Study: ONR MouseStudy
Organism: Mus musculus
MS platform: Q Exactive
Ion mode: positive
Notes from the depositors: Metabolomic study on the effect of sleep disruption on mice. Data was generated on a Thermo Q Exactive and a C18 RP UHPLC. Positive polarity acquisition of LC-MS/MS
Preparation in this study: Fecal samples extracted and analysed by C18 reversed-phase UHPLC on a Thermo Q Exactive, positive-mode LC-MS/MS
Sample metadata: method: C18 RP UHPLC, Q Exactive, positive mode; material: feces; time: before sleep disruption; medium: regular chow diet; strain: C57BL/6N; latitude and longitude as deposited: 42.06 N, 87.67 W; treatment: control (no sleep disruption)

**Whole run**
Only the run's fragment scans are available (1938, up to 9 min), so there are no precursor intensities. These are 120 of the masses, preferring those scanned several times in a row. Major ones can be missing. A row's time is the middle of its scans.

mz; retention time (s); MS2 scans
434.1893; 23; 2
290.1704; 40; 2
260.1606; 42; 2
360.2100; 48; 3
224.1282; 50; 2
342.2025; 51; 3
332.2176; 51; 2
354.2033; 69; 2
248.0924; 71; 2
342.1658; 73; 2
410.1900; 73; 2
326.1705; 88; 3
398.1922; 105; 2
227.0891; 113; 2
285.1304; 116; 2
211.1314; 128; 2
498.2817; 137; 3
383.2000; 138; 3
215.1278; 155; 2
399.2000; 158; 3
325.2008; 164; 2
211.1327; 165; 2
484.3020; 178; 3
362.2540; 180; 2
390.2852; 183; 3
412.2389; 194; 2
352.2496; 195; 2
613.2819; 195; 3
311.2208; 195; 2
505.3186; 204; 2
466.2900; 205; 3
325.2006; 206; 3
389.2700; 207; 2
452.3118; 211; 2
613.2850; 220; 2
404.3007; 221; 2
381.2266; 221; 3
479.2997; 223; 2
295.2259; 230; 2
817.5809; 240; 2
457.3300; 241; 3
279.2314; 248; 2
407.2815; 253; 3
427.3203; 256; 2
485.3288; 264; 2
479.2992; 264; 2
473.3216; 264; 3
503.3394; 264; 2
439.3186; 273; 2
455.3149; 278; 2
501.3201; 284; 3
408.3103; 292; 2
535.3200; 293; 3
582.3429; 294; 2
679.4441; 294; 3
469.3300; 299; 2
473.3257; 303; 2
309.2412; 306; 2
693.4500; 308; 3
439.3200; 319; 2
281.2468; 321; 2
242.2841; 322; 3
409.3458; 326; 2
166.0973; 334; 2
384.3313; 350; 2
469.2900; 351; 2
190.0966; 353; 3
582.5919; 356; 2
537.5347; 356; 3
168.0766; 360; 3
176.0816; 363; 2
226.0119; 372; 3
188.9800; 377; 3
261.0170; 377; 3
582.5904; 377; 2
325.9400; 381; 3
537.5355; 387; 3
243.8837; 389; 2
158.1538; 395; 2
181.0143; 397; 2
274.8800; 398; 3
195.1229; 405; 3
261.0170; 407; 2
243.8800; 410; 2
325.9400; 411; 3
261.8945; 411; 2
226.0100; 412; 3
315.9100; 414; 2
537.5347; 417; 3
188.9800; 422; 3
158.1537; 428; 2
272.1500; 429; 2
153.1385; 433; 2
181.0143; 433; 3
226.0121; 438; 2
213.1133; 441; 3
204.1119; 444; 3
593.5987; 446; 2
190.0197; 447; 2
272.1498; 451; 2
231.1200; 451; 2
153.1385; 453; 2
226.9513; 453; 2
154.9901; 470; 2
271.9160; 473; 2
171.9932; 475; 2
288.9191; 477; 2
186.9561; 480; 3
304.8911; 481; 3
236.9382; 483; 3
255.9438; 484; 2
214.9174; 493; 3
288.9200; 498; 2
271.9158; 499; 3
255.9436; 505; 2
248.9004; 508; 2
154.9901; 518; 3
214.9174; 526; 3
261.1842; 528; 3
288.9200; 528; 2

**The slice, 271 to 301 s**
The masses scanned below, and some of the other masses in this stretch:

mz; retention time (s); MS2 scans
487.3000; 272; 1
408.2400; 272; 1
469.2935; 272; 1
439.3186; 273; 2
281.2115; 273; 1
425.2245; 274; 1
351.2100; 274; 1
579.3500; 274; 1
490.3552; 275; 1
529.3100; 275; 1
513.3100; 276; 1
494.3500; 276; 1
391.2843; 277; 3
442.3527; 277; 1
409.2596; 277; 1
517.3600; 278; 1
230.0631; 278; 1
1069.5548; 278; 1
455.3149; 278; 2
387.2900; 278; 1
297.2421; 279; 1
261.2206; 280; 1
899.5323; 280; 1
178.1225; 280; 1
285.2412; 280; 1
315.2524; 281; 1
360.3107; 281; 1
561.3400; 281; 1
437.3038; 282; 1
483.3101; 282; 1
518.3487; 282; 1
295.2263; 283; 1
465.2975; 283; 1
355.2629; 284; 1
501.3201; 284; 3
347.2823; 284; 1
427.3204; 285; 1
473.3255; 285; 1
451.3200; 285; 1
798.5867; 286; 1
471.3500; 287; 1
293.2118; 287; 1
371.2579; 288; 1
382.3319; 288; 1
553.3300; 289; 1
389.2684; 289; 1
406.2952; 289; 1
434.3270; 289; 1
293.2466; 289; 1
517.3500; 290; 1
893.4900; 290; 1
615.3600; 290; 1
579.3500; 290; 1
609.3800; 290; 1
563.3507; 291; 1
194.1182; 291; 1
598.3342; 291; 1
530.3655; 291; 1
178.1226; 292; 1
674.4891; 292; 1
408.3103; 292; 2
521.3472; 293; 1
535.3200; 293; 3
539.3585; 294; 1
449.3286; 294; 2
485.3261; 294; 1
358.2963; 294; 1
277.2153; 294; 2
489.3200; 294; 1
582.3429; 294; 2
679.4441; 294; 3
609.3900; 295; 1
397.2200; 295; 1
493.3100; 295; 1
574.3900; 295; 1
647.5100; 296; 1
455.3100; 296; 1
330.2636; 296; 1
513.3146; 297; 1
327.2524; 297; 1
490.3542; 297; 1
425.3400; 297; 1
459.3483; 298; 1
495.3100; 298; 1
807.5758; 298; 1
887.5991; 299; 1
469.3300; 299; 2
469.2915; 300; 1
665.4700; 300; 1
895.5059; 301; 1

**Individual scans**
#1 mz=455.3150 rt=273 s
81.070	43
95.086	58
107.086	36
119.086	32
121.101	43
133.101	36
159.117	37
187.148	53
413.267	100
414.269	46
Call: The ion is C29H43O4+. A better scan would help confirm this.
Assigned peaks: 81.070 = C6H9+; 95.086 = C7H11+; 107.086 = C8H11+; 119.086 = C9H11+; 159.117 = C12H15+; 187.148 = C14H19+; 413.267 = C26H37O4+ (C3H6 lost)

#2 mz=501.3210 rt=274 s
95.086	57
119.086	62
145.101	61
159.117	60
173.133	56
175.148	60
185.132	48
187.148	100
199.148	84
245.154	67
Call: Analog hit: ilexgeninA | CC1CCC2(C(=O)O)CCC3(C)C(=CCC4C5(C)CCC(O)C(C)(C(=O)O)C5CCC43C)C2C1(C)O | [M+H]+ | delta -2.0157 | -H2. That gives C30H44O6 ([M+H]+). Probably two fewer hydrogens (one more ring or double bond); the site is not known. Treat the relationship as a lead only.
Assigned peaks: 95.086 = C7H11+; 119.086 = C9H11+; 145.101 = C11H13+; 159.117 = C12H15+; 173.133 = C13H17+; 175.148 = C13H19+; 185.132 = C14H17+; 187.148 = C14H19+; 199.148 = C15H19+; 245.154 = C16H21O2+

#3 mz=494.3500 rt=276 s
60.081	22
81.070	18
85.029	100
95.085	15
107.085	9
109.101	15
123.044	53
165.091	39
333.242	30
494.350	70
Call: Ion C28H48NO6+, likely [M+H]+ of C28H47NO6; structure open. Likely class: Fatty Acyls.
Structure candidates for C28H47NO6 [M+H]+, most likely first: 0.20 C[N+](C)(C)CC(CC(=O)[O-])OC(=O)CCCCCCCCCCCCCCc1cc(O)cc(O)c1 (in silico); 0.80 none of these
Assigned peaks: 60.081 = C3H10N+; 81.070 = C6H9+; 85.029 = C4H5O2+; 95.085 = C7H11+; 107.085 = C8H11+; 109.101 = C8H13+; 123.044 = C7H7O2+; 165.091 = C10H13O2+; 333.242 = C21H33O3+; 494.350 = C28H48NO6+ (precursor)

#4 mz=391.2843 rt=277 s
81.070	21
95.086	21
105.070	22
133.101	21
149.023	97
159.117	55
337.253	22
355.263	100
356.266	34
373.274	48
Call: The ion is C24H39O4+.
Assigned peaks: 81.070 = C6H9+; 95.086 = C7H11+; 105.070 = C8H9+; 149.023 = C8H5O3+; 159.117 = C12H15+; 337.253 = C24H33O+ (3 H2O lost); 355.263 = C24H35O2+ (2 H2O lost); 373.274 = C24H37O3+ (H2O lost)

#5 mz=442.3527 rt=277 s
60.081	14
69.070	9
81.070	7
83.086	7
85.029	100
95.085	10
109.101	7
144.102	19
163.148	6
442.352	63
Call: Fragments are those of a acylcarnitine. Mass fits CAR 18:1;O, C25H47NO5, as [M+H]+.
Assigned peaks: 60.081 = C3H10N+; 69.070 = C5H9+; 81.070 = C6H9+; 83.086 = C6H11+; 85.029 = C4H5O2+; 95.085 = C7H11+; 109.101 = C8H13+; 144.102 = C7H14NO2+; 163.148 = C12H19+; 442.352 = C25H48NO5+ (precursor)

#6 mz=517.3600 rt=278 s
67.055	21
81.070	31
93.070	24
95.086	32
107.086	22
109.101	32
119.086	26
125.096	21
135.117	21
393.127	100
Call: By mass alone: 135.117 C10H15+, 119.086 C9H11+, 109.101 C8H13+, 107.086 C8H11+, 95.086 C7H11+, 93.070 C7H9+, 81.070 C6H9+, 67.055 C5H7+.

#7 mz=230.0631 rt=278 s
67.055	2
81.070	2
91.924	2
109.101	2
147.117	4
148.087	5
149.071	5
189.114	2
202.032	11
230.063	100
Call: Ion formula probably C13H12NOS+.

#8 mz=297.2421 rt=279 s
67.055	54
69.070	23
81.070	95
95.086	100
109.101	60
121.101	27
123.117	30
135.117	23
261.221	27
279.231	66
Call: The ion is C18H33O3+.
Assigned peaks: 67.055 = C5H7+; 69.070 = C5H9+; 81.070 = C6H9+; 95.086 = C7H11+; 109.101 = C8H13+; 123.117 = C9H15+; 135.117 = C10H15+; 261.221 = C18H29O+ (2 H2O lost); 279.231 = C18H31O2+ (H2O lost)

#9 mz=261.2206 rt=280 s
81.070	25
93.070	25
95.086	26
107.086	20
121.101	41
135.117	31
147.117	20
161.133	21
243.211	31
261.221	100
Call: The ion is C18H29O+.
Assigned peaks: 81.070 = C6H9+; 93.070 = C7H9+; 95.086 = C7H11+; 107.086 = C8H11+; 135.117 = C10H15+; 147.117 = C11H15+; 161.133 = C12H17+; 243.211 = C18H27+ (H2O lost); 261.221 = C18H29O+ (precursor)

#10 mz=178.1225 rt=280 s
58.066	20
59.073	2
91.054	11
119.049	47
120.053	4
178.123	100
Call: The ion is C11H16NO+.
Structure candidates for C11H16NO [M]+, most likely first: 0.34 (3-formylphenyl)methyl-trimethylazanium, C[N+](C)(C)Cc1cccc(C=O)c1; 0.27 (2-formylphenyl)methyl-trimethylazanium, C[N+](C)(C)Cc1ccccc1C=O; 0.16 trimethyl(phenacyl)azanium, C[N+](C)(C)CC(=O)c1ccccc1; 0.04 (4-formylphenyl)methyl-trimethylazanium, C[N+](C)(C)Cc1ccc(C=O)cc1; 0.19 none of these
Assigned peaks: 58.066 = C3H8N+; 91.054 = C7H7+ (C4H9NO lost); 119.049 = C8H7O+ (C3H9N lost); 178.123 = C11H16NO+ (precursor)

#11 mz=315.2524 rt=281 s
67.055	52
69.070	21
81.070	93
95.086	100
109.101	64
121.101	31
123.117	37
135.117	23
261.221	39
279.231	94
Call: Ion C18H35O4+, likely [M+H]+ of C18H34O4; structure open.
Structure candidates for C18H34O4 [M+H]+, most likely first: 0.10 18-hydroxy-(9,10)-epoxy-octadecanoate, O=C(O)CCCCCCCC1OC1CCCCCCCCO; 0.90 none of these
Assigned peaks: 67.055 = C5H7+; 69.070 = C5H9+; 81.070 = C6H9+; 95.086 = C7H11+; 109.101 = C8H13+; 123.117 = C9H15+; 135.117 = C10H15+; 261.221 = C18H29O+ (3 H2O lost); 279.231 = C18H31O2+ (2 H2O lost)

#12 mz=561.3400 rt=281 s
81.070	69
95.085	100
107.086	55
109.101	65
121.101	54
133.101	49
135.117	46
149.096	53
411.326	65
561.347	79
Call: C32H48O8, [M+H]+: CC(=O)OC1CC2C3(C)CCC(OC(=O)CC(=O)O)C(C)(C)C3CCC2(C)C2(C)CCC(C3(C)CCC(=O)O3)C12 or an isomer (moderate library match).
Assigned peaks: 81.070 = C6H9+; 95.085 = C7H11+; 107.086 = C8H11+; 109.101 = C8H13+; 135.117 = C10H15+; 561.347 = C32H49O8+ (precursor)

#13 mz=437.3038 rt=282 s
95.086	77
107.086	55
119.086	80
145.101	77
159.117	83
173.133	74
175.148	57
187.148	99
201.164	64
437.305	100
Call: Level 3: related to the [M+H-H2O]+ ion of enoxolone, CC1(C(=O)O)CCC2(C)CCC3(C)C(=CC(=O)C4C5(C)CCC(O)C(C)(C)C5CCC43C)C2C1, with -CH4 (-16.0313 Da). That gives C29H41O3+. Treat the relationship as a lead only.
Assigned peaks: 95.086 = C7H11+; 107.086 = C8H11+; 119.086 = C9H11+; 145.101 = C11H13+; 159.117 = C12H15+; 173.133 = C13H17+; 175.148 = C13H19+; 187.148 = C14H19+; 201.164 = C15H21+; 437.305 = C29H41O3+ (precursor)

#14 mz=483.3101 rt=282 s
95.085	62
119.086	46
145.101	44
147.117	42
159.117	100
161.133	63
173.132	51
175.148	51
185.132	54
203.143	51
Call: Appears at about the same time as scan 2, and together they fit one molecule, C30H44O6, as [M+H]+ there and [M+H-H2O]+ here. That would make the ion C30H43O5+.
Assigned peaks: 95.085 = C7H11+; 119.086 = C9H11+; 145.101 = C11H13+; 147.117 = C11H15+; 159.117 = C12H15+; 161.133 = C12H17+; 173.132 = C13H17+; 175.148 = C13H19+; 185.132 = C14H17+

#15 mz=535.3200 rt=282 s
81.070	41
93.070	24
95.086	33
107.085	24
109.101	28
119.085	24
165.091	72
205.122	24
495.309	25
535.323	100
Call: By mass alone: 119.085 C9H11+, 109.101 C8H13+, 107.085 C8H11+, 95.086 C7H11+, 93.070 C7H9+, 81.070 C6H9+. Tentative formulas, best first: C25H47N2O10+, score 0.26.

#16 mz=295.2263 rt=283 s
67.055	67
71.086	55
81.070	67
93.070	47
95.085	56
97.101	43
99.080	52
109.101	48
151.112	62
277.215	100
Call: The ion is C18H31O3+.
Assigned peaks: 67.055 = C5H7+; 71.086 = C5H11+; 81.070 = C6H9+; 93.070 = C7H9+; 95.085 = C7H11+; 97.101 = C7H13+; 99.080 = C6H11O+; 109.101 = C8H13+; 151.112 = C10H15O+; 277.215 = C18H29O2+ (H2O lost)

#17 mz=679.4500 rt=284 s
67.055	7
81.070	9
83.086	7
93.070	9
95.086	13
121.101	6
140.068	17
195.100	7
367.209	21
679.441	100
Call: By mass alone: 95.086 C7H11+, 93.070 C7H9+, 83.086 C6H11+, 81.070 C6H9+, 67.055 C5H7+.

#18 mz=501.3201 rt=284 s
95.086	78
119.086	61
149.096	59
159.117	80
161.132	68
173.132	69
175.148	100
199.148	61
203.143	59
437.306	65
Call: The ion is C30H45O6+.
Assigned peaks: 95.086 = C7H11+; 119.086 = C9H11+; 149.096 = C10H13O+; 159.117 = C12H15+; 161.132 = C12H17+; 173.132 = C13H17+; 175.148 = C13H19+; 199.148 = C15H19+; 203.143 = C14H19O+; 437.306 = C29H41O3+ (CH2O2 + H2O lost)

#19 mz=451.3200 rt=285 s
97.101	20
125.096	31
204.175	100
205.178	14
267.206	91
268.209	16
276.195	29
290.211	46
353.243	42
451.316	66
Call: Ion C25H43N2O5+, likely [M+H]+ of C25H42N2O5; structure open.
Assigned peaks: 97.101 = C7H13+; 125.096 = C8H13O+; 204.175 = C14H22N+; 267.206 = C15H27N2O2+; 276.195 = C17H26NO2+; 290.211 = C18H28NO2+; 353.243 = C19H33N2O4+ (C6H10O lost); 451.316 = C25H43N2O5+ (precursor)

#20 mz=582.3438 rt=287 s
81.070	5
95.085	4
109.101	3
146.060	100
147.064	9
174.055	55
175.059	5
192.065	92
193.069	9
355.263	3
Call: Ion C34H48NO7+, likely [M+H]+ of C34H47NO7; structure open.
Structure candidates for C34H47NO7 [M+H]+, most likely first: 0.17 CC(CCC(=O)O)C1CCC2C3C(O)CC4CC(OC(=O)CC5C(=O)Nc6ccccc65)CCC4(C)C3CC(O)C12C (in silico); 0.83 none of these
Assigned peaks: 81.070 = C6H9+; 146.060 = C9H8NO+; 174.055 = C10H8NO2+; 192.065 = C10H10NO3+

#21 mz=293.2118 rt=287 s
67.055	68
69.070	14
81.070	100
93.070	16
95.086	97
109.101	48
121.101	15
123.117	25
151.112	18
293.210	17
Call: The ion is C18H29O3+.
Assigned peaks: 67.055 = C5H7+; 69.070 = C5H9+; 81.070 = C6H9+; 93.070 = C7H9+; 95.086 = C7H11+; 109.101 = C8H13+; 123.117 = C9H15+; 151.112 = C10H15O+; 293.210 = C18H29O3+ (precursor)

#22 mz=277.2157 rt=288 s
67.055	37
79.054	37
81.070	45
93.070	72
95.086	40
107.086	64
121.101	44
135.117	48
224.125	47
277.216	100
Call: The ion is C18H29O2+.
Assigned peaks: 67.055 = C5H7+; 79.054 = C6H7+; 81.070 = C6H9+; 93.070 = C7H9+; 95.086 = C7H11+; 107.086 = C8H11+; 135.117 = C10H15+; 277.216 = C18H29O2+ (precursor)

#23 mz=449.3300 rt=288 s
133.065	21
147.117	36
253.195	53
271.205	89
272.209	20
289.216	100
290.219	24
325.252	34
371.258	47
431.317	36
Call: By mass alone: 147.117 C11H15+.

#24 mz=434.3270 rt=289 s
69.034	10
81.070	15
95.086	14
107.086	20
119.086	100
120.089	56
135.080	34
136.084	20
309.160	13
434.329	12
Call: Ion formula probably C26H44NO4+.
Assigned peaks: 69.034 = C4H5O+; 81.070 = C6H9+; 95.086 = C7H11+; 107.086 = C8H11+; 119.086 = C9H11+; 135.080 = C9H11O+; 434.329 = C26H44NO4+ (precursor)

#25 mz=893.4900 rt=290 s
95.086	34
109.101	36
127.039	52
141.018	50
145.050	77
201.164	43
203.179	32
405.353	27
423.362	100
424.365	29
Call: Ion formula probably C47H73O16+.
Assigned peaks: 95.086 = C7H11+; 109.101 = C8H13+; 127.039 = C6H7O3+; 141.018 = C6H5O4+; 145.050 = C6H9O4+; 201.164 = C15H21+; 203.179 = C15H23+; 405.353 = C30H45+; 423.362 = C30H47O+

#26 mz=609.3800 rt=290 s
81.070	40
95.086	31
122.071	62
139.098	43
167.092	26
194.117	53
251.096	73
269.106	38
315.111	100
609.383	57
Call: By mass alone: 95.086 C7H11+, 81.070 C6H9+.

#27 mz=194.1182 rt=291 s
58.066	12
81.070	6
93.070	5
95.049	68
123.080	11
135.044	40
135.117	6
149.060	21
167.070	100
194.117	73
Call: Ion C11H16NO2+, likely [M+H]+ of C11H15NO2; structure open.
Assigned peaks: 58.066 = C3H8N+; 81.070 = C6H9+; 93.070 = C7H9+; 95.049 = C6H7O+ (C5H9NO lost); 123.080 = C8H11O+ (C3H5NO lost); 135.044 = C8H7O2+ (C3H9N lost); 135.117 = C10H15+ (CHNO2 lost); 149.060 = C9H9O2+ (C2H7N lost); 194.117 = C11H16NO2+ (precursor)

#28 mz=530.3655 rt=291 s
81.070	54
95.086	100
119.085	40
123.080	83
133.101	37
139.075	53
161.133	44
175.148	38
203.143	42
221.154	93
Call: By mass alone: 161.133 C12H17+, 119.085 C9H11+, 95.086 C7H11+, 81.070 C6H9+. Tentative formulas, best first: C32H52NO3S+, score 0.21. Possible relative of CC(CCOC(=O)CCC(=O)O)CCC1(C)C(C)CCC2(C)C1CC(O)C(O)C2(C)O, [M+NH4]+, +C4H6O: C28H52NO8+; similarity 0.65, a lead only.

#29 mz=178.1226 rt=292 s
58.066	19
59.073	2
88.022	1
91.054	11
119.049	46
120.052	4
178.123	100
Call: The ion is C11H16NO+.
Structure candidates for C11H16NO [M]+, most likely first: 0.34 (3-formylphenyl)methyl-trimethylazanium, C[N+](C)(C)Cc1cccc(C=O)c1; 0.27 (2-formylphenyl)methyl-trimethylazanium, C[N+](C)(C)Cc1ccccc1C=O; 0.16 trimethyl(phenacyl)azanium, C[N+](C)(C)CC(=O)c1ccccc1; 0.04 (4-formylphenyl)methyl-trimethylazanium, C[N+](C)(C)Cc1ccc(C=O)cc1; 0.19 none of these
Assigned peaks: 58.066 = C3H8N+; 91.054 = C7H7+ (C4H9NO lost); 119.049 = C8H7O+ (C3H9N lost); 178.123 = C11H16NO+ (precursor)

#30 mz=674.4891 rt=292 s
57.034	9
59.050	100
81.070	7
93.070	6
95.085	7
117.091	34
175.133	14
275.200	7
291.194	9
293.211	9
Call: By mass alone: 95.085 C7H11+, 93.070 C7H9+, 81.070 C6H9+, 59.050 C3H7O+, 57.034 C3H5O+. Tentative formulas, best first: C40H69NO5P+, score 0.18.

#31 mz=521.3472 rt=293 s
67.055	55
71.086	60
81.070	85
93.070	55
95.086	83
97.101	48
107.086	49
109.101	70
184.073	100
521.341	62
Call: By mass alone: 109.101 C8H13+, 107.086 C8H11+, 97.101 C7H13+, 95.086 C7H11+, 93.070 C7H9+, 81.070 C6H9+, 71.086 C5H11+, 67.055 C5H7+.

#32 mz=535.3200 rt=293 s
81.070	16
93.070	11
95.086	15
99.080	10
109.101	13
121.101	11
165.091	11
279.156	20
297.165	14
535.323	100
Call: By mass alone: 109.101 C8H13+, 95.086 C7H11+, 93.070 C7H9+, 81.070 C6H9+.

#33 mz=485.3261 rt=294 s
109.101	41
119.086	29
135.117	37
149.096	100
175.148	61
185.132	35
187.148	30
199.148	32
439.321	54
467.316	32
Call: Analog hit: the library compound | C=C(C)C1CCC2(C(=O)O)CCC3(C)C(CCC4C5(C)CCC(=O)C(C)(C)C5C(O)CC43C)C12 | [M+H]+ | delta +13.9793 | +O -H2. Likely C30H44O5, observed as [M+H]+. Suggests CH2 oxidized to a carbonyl. The scaffold is a hypothesis.
Assigned peaks: 109.101 = C8H13+; 119.086 = C9H11+; 135.117 = C10H15+; 149.096 = C10H13O+; 175.148 = C13H19+; 185.132 = C14H17+; 187.148 = C14H19+; 199.148 = C15H19+; 467.316 = C30H43O4+ (H2O lost)

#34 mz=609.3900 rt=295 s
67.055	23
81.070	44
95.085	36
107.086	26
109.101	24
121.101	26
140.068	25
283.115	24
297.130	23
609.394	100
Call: By mass alone: 109.101 C8H13+, 107.086 C8H11+, 95.085 C7H11+, 81.070 C6H9+, 67.055 C5H7+.

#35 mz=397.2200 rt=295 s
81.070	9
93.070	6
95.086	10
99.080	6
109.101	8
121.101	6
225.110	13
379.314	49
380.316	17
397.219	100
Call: By mass alone: 109.101 C8H13+, 95.086 C7H11+, 93.070 C7H9+, 81.070 C6H9+.

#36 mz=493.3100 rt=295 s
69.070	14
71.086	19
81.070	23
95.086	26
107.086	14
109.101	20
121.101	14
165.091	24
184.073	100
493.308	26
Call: By mass alone: 109.101 C8H13+, 107.086 C8H11+, 95.086 C7H11+, 81.070 C6H9+, 71.086 C5H11+, 69.070 C5H9+. Tentative formulas, best first: C27H45N2O4S+, score 0.09.

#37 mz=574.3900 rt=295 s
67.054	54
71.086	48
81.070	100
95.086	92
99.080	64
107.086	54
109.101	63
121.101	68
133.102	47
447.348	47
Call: By mass alone: 109.101 C8H13+, 107.086 C8H11+, 95.086 C7H11+, 81.070 C6H9+, 71.086 C5H11+, 67.054 C5H7+. Tentative formulas, best first: C37H52NO4+, score 0.19.

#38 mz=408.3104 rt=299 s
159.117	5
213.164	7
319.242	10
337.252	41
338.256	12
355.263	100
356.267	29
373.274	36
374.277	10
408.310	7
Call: [M+NH4]+ of C24H38O4; a weak lead is 7alpha-hydroxy-3-oxo-5beta-cholan-24-oate, CC(CCC(=O)O)C1CCC2C3C(O)CC4CC(=O)CCC4(C)C3CCC12C or something close to it.
Assigned peaks: 159.117 = C12H15+; 213.164 = C16H21+; 319.242 = C24H31+; 337.252 = C24H33O+; 355.263 = C24H35O2+ (2 H2O + NH3 lost); 373.274 = C24H37O3+ (H2O + NH3 lost); 408.310 = C24H42NO4+ (precursor)

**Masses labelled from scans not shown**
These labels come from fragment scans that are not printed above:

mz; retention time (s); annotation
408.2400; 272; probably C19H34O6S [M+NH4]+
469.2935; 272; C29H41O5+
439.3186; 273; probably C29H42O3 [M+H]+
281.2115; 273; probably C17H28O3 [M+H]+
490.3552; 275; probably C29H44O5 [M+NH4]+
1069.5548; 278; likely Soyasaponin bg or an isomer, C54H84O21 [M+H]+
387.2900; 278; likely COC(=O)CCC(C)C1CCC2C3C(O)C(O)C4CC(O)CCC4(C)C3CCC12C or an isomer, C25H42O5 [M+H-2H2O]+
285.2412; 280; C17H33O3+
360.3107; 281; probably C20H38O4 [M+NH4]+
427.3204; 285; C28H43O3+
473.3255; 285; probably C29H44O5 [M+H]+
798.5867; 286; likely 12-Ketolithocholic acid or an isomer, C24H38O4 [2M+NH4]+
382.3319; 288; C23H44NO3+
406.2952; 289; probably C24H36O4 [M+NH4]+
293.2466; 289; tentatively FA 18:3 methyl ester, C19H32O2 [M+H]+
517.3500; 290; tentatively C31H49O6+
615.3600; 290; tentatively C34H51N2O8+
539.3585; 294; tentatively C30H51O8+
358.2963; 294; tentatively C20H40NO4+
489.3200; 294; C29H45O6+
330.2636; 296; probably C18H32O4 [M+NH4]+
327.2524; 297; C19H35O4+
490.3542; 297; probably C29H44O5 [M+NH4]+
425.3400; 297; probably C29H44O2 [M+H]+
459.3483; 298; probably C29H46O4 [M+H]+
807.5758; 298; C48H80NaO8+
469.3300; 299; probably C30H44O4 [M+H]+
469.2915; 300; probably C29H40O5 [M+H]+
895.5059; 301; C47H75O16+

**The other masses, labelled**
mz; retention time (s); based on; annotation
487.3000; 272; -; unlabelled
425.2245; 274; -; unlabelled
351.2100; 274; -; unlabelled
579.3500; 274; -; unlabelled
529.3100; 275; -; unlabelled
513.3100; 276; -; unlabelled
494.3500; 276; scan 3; probably C28H47NO6 [M+H]+
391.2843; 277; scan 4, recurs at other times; C24H39O4+ (perhaps background, or a peak's tail)
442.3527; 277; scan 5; CAR 18:1;O, C25H47NO5 [M+H]+
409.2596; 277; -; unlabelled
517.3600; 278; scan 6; unlabelled
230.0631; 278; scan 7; tentatively C13H12NOS+
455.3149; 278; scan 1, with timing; probably [M+H-H2O]+ of the molecule that gives 490.3552 (C29H44O5)
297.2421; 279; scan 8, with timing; probably [M+H-H2O]+ of the molecule that gives 315.2524 (C18H34O4)
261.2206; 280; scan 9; C18H29O+
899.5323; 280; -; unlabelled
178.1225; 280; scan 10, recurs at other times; C11H16NO+ (perhaps background, or a peak's tail)
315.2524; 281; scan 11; probably C18H34O4 [M+H]+
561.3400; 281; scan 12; tentatively CC(=O)OC1CC2C3(C)CCC(OC(=O)CC(=O)O)C(C)(C)C3CCC2(C)C2(C)CCC(C3(C)CCC(=O)O3)C12 or an isomer, C32H48O8 [M+H]+
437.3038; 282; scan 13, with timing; probably [M+H-2H2O]+ of the molecule that gives 473.3255 (C29H44O5)
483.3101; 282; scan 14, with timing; probably [M+H-H2O]+ of the molecule that gives 501.3201 (C30H44O6)
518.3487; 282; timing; probably [M+NH4]+ of the molecule that gives 501.3201 (C30H44O6)
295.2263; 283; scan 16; C18H31O3+
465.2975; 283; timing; probably [M+H-2H2O]+ of the molecule that gives 501.3201 (C30H44O6)
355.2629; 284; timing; probably [M+H-2H2O]+ of the molecule that gives 798.5867 (likely 12-Ketolithocholic acid or an isomer)
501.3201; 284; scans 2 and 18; probably C30H44O6 [M+H]+
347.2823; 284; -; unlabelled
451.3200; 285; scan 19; probably C25H42N2O5 [M+H]+
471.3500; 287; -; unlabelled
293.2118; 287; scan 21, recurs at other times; C18H29O3+ (perhaps background, or a peak's tail)
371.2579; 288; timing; probably [M+H-H2O]+ of the molecule that gives 406.2952 (C24H36O4)
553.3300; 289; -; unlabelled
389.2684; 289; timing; probably [M+H]+ of the molecule that gives 406.2952 (C24H36O4)
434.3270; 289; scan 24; tentatively C26H44NO4+
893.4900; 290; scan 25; tentatively C47H73O16+
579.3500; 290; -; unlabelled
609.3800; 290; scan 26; unlabelled
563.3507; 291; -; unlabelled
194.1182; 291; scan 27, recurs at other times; probably C11H15NO2 [M+H]+ (perhaps background, or a peak's tail)
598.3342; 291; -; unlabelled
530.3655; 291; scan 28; unlabelled
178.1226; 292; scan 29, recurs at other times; C11H16NO+ (perhaps background, or a peak's tail)
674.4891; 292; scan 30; unlabelled
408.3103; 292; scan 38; tentatively 7alpha-hydroxy-3-oxo-5beta-cholan-24-oate or an isomer, C24H38O4 [M+NH4]+
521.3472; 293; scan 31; unlabelled
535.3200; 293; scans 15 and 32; unlabelled
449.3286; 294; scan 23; unlabelled
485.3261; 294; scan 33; probably C30H44O5 [M+H]+
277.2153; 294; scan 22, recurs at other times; C18H29O2+ (perhaps background, or a peak's tail)
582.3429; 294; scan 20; probably C34H47NO7 [M+H]+
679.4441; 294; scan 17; unlabelled
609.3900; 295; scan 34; unlabelled
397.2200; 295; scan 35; unlabelled
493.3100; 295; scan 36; unlabelled
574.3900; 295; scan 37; unlabelled
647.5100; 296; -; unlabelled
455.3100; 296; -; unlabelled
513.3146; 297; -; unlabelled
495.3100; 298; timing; probably [M+Na]+ of the molecule that gives 490.3542 (C29H44O5)
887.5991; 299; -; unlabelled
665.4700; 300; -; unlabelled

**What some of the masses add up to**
- At 275 s, 2 masses probably come from one molecule, C29H44O5: 490.3552 [M+NH4]+ and 455.3149 [M+H-H2O]+.
- At 281 s, 2 masses probably come from one molecule, C18H34O4: 315.2524 [M+H]+ and 297.2421 [M+H-H2O]+.
- At 284 s, 4 masses probably come from one molecule, C30H44O6: 501.3201 [M+H]+, 518.3487 [M+NH4]+, 483.3101 [M+H-H2O]+ and 465.2975 [M+H-2H2O]+.
- At 285 s, 2 masses probably come from one molecule, C29H44O5: 473.3255 [M+H]+ and 437.3038 [M+H-2H2O]+.
- At 286 s, 2 masses probably come from one molecule, likely 12-Ketolithocholic acid or an isomer (C24H38O4): 798.5867 [2M+NH4]+ and 355.2629 [M+H-2H2O]+.
- At 289 s, 3 masses probably come from one molecule, C24H36O4: 406.2952 [M+NH4]+, 389.2684 [M+H]+ and 371.2579 [M+H-H2O]+.
- At 297 s, 2 masses probably come from one molecule, C29H44O5: 490.3542 [M+NH4]+ and 495.3100 [M+Na]+.